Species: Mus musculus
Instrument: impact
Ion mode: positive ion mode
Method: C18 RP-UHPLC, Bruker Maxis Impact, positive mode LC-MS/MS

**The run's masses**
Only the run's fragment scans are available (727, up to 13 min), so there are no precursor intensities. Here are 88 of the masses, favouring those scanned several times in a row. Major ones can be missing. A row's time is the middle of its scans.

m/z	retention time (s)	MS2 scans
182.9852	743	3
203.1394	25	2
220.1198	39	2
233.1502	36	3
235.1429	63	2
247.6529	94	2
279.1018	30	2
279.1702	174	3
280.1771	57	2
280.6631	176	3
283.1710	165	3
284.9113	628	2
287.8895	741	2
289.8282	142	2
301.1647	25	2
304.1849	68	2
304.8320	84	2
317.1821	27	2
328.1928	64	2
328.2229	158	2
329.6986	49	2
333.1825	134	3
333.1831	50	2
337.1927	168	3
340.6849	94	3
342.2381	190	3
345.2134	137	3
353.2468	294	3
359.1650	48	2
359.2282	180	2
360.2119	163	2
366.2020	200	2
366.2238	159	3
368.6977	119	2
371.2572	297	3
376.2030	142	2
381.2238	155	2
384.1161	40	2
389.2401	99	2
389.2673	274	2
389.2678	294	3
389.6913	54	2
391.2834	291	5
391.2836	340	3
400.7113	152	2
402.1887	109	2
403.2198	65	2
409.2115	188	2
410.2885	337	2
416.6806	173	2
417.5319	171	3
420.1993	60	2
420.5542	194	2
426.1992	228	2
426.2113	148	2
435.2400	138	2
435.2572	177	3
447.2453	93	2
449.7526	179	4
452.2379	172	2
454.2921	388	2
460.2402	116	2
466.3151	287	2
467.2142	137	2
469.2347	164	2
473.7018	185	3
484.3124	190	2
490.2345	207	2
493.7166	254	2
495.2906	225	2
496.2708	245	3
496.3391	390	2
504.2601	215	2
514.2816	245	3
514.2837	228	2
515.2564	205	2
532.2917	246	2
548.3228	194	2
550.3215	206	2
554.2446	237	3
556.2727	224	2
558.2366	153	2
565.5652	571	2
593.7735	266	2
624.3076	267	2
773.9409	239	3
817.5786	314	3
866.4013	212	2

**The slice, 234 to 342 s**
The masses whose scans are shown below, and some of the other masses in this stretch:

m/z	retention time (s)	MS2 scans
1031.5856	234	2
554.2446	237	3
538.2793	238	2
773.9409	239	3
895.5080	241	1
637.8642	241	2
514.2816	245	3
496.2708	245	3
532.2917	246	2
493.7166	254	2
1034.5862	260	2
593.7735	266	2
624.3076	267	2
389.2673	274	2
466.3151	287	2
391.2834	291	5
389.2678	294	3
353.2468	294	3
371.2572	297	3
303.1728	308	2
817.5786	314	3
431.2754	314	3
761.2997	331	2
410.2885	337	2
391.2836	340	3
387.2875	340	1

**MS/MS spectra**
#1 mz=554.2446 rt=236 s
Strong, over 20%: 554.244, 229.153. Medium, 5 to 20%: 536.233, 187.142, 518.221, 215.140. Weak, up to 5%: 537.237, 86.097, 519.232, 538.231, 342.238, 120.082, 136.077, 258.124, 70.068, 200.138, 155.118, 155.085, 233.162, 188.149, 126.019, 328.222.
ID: Losses from the precursor: H2O to 536.233, 2 H2O to 518.221. Low-mass fragments fit 86.097 C5H12N+. No confident formula. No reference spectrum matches.

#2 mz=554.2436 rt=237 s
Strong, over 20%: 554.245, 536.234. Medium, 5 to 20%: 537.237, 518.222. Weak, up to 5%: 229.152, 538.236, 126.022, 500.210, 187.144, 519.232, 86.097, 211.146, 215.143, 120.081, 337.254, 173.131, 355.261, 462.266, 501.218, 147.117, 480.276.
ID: Losses from the precursor: H2O to 536.234, 2 H2O to 518.222. Low-mass fragments fit 86.097 C5H12N+. Ranked ion formulas (unconfirmed): C31H37N3NaO3S+ 0.12. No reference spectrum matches.

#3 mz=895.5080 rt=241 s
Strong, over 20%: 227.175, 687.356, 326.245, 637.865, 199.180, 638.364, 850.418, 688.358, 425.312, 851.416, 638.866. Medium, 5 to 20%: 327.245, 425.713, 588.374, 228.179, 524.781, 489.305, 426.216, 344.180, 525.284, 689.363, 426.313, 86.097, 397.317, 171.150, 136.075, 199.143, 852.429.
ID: Low-mass fragments fit 171.150 C9H19N2O+, 86.097 C5H12N+. No confident formula. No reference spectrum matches.

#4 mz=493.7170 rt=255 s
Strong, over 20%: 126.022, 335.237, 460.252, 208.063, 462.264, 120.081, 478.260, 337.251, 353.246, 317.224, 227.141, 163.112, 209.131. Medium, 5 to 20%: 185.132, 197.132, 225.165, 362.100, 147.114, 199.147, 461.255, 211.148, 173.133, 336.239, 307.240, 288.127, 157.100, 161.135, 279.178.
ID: Low-mass fragments fit 173.133 C13H17+, 163.112 C11H15O+. No confident formula. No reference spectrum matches.

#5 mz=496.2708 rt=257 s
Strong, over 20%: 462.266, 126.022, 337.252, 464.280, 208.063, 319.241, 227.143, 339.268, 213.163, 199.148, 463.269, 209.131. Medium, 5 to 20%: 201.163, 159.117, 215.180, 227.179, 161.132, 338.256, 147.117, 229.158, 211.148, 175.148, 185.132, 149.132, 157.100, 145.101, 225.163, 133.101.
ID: Tentative composition C26H42NO6S+. Likely class: Steroids and steroid derivatives.
Assigned peaks: 126.022 C2H8NO3S+; 133.101 C10H13+; 145.101 C11H13+; 149.132 C11H17+; 157.100 C12H13+; 159.117 C12H15+; 161.132 C12H17+; 175.148 C13H19+; 185.132 C14H17+; 199.148 C15H19+; 201.163 C15H21+; 208.063 C7H14NO4S+; 209.131 C16H17+; 211.148 C16H19+; 213.163 C16H21+; 215.180 C16H23+; 225.163 C17H21+; 227.143 C16H19O+; 227.179 C17H23+; 229.158 C16H21O+; 319.241 C24H31+; 337.252 C24H33O+; 339.268 C24H35O+

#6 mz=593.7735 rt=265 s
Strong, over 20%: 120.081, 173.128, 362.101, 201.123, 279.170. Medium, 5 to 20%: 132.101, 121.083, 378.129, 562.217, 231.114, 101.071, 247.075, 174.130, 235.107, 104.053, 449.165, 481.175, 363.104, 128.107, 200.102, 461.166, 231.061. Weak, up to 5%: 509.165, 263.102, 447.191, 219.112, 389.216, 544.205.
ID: Low-mass fragments fit 101.071 C4H9N2O+. No confident formula. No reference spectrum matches.

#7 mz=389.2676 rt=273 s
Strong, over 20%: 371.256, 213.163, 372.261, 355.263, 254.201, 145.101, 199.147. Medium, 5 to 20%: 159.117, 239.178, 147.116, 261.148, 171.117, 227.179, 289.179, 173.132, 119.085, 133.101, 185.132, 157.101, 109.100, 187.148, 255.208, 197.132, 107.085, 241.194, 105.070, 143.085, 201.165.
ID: Tentatively CC(CCC(=O)OO)C1CCC2C3C(O)CC4CC(O)CCC4(C)C3CC(O)C12C or a related isomer (C24H40O6, [M+H-2H2O]+). Likely class: Steroids and steroid derivatives.
Assigned peaks: 105.070 C8H9+; 107.085 C8H11+; 109.100 C8H13+; 119.085 C9H11+; 133.101 C10H13+; 143.085 C11H11+; 145.101 C11H13+; 157.101 C12H13+; 159.117 C12H15+; 171.117 C13H15+; 173.132 C13H17+; 185.132 C14H17+; 187.148 C14H19+; 197.132 C15H17+; 199.147 C15H19+; 201.165 C15H21+; 213.163 C16H21+; 227.179 C17H23+; 239.178 C18H23+; 241.194 C18H25+; 254.201 C19H26+•; 261.148 C16H21O3+; 289.179 C18H25O3+; 371.256 C24H35O3+ loss of H2O
Possible structures for C24H40O6 [M+H-2H2O]+ (probability): CC(CCC(=O)OO)C1CCC2C3C(O)CC4CC(O)CCC4(C)C3CC(O)C12C: 36%; CC(CCC(=O)O)C1(O)CCC2C3C(O)CC4CC(O)CCC4(C)C3CC(O)C21C: 6%; alpha-Phocaecholic acid, CC(CC(O)C(=O)O)C1CCC2C3C(O)CC4CC(O)CCC4(C)C3CC(O)C12C: 5%; CC(CCC(=O)O)C1CCC2C3C(O)CC4(O)CC(O)CCC4(C)C3CC(O)C12C: 4%; something else: 49%

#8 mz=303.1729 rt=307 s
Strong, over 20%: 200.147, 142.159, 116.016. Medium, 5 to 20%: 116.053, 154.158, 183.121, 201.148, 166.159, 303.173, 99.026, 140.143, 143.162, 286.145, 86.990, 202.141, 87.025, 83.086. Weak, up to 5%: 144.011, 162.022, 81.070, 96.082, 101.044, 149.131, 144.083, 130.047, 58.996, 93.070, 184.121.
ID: [M+H]+ of C14H26N2O3S; probably 2-[(2-octyl-1,3-thiazolidine-4-carbonyl)amino]acetic acid, CCCCCCCCC1NC(C(=O)NCC(=O)O)CS1 or a near isomer. Likely class: Carboxylic acids and derivatives.
Assigned peaks: 81.070 C6H9+; 83.086 C6H11+; 86.990 C3H3OS+; 87.025 C4H7S+; 99.026 C5H7S+; 116.016 C4H6NOS+; 116.053 C5H10NS+; 140.143 C9H18N+; 142.159 C9H20N+; 144.011 C5H6NO2S+; 154.158 C10H20N+; 162.022 C5H8NO3S+; 166.159 C11H20N+; 183.121 C11H19S+; 200.147 C11H22NS+; 286.145 C14H24NO3S+ loss of NH3; 303.173 precursor

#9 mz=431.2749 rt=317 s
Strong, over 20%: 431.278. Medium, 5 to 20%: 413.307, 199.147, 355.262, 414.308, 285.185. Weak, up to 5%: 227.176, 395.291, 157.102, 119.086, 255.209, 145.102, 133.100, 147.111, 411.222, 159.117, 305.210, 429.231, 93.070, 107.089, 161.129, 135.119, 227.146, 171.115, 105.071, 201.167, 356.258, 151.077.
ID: Tentative composition C24H40NaO5+.

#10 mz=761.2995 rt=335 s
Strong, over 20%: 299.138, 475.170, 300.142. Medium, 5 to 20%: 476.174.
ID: Tentatively Bilirubin glucuronide, C=CC1=C(C)C(=Cc2[nH]c(Cc3[nH]c(C=C4NC(=O)C(C)=C4C=C)c(C)c3CCC(=O)O)c(CCC(=O)OC3OC(C(=O)O)C(O)C(O)C3O)c2C)NC1=O or a related isomer (C39H44N4O12, [M+H]+). Likely class: Tetrapyrroles and derivatives.
Assigned peaks: 299.138 C17H19N2O3+; 475.170 C23H27N2O9+
Possible structures for C39H44N4O12 [M+H]+ (probability): Bilirubin glucuronide, C=CC1=C(C)C(=Cc2[nH]c(Cc3[nH]c(C=C4NC(=O)C(C)=C4C=C)c(C)c3CCC(=O)O)c(CCC(=O)OC3OC(C(=O)O)C(O)C(O)C3O)c2C)NC1=O: 23%; mono(glucosyluronic acid)bilirubin, C=CC1=C(C)C(=Cc2[nH]c(Cc3[nH]c(C=C4NC(=O)C(C)=C4C=C)c(C)c3CCC(=O)OC3OC(C(=O)O)C(O)C(O)C3O)c(CCC(=O)O)c2C)NC1=O: 21%; C=CC1=C(C)C(=Cc2[nH]c(Cc3[nH]c(C=C4NC(=O)C(C)=C4C=C)c(C)c3CCC(=O)O)c(CCC(=O)OC3C(O)C(O)OC(C(=O)O)C3O)c2C)NC1=O: 3%; C=CC1=C(C)C(=Cc2[nH]c(Cc3[nH]c(C=C4NC(=O)C(C)=C4C=C)c(C)c3CCC(=O)O)c(CCC(=O)OC3C(O)OC(C(=O)O)C(O)C3O)c2C)NC1=O: 3%; something else: 50%

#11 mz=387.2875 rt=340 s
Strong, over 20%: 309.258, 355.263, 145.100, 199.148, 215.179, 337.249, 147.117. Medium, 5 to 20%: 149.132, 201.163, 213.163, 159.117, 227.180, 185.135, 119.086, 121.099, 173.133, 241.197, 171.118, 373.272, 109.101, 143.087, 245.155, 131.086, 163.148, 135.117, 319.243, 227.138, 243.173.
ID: Tentatively methyl (3alpha)-3-hydroxy-12-oxocholan-24-oate, COC(=O)CCC(C)C1CCC2C3CCC4CC(O)CCC4(C)C3CC(=O)C12C or a related isomer (C25H40O4, [M+H-H2O]+). Likely class: Steroids and steroid derivatives.
Assigned peaks: 109.101 C8H13+; 119.086 C9H11+; 131.086 C10H11+; 135.117 C10H15+; 145.100 C11H13+; 149.132 C11H17+; 159.117 C12H15+; 163.148 C12H19+; 173.133 C13H17+; 199.148 C15H19+; 201.163 C15H21+; 213.163 C16H21+; 215.179 C16H23+; 227.180 C17H23+; 243.173 C17H23O+; 309.258 C23H33+ loss of C2H6O3; 319.243 C24H31+; 355.263 C24H35O2+ loss of CH4O; 373.272 C24H37O3+ loss of CH2
Possible structures (probability): methyl (3alpha)-3-hydroxy-12-oxocholan-24-oate, COC(=O)CCC(C)C1CCC2C3CCC4CC(O)CCC4(C)C3CC(=O)C12C as [M+H-H2O]+: 31%; COC1CCC2(C)C(CCC3C2CC(=O)C2(C)C(C(C)CCC(=O)O)CCC32)C1 as [M+H-H2O]+: 9%; COC(=O)CCCC1CCC2C3CCC4CCC(C)=CC4(C)C3CC(=O)C12C as [M+H]+: 4%; COC(=O)CCC(C)C1CCC2C3CCC4CC=CCC4(C)C3CC(=O)C12C as [M+H]+ (in silico): 3%; something else: 53%

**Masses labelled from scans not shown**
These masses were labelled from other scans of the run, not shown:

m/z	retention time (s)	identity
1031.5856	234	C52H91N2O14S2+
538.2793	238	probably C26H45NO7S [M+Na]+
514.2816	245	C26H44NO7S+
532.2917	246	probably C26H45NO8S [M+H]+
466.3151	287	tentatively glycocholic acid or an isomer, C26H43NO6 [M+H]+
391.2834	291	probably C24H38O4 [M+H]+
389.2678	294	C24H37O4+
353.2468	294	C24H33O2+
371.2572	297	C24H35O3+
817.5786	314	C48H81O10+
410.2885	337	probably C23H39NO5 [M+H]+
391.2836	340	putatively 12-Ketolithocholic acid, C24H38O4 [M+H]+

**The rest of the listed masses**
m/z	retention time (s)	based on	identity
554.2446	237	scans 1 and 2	no label
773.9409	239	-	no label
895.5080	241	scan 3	no label
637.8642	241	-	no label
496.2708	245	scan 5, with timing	probably [M+H-2H2O]+ of the molecule that gives 532.2917 (C26H45NO8S)
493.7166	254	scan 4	no label
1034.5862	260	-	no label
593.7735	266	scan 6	no label
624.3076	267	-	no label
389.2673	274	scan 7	tentatively CC(CCC(=O)OO)C1CCC2C3C(O)CC4CC(O)CCC4(C)C3CC(O)C12C or an isomer, C24H40O6 [M+H-2H2O]+
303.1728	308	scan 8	likely 2-[(2-octyl-1,3-thiazolidine-4-carbonyl)amino]acetic acid or an isomer, C14H26N2O3S [M+H]+
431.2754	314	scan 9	tentatively C24H40NaO5+
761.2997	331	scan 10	tentatively Bilirubin glucuronide or an isomer, C39H44N4O12 [M+H]+
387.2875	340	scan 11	tentatively methyl (3alpha)-3-hydroxy-12-oxocholan-24-oate or an isomer, C25H40O4 [M+H-H2O]+

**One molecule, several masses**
- At 246 s, 2 masses probably come from one molecule, C26H45NO8S: 532.2917 [M+H]+ and 496.2708 [M+H-2H2O]+.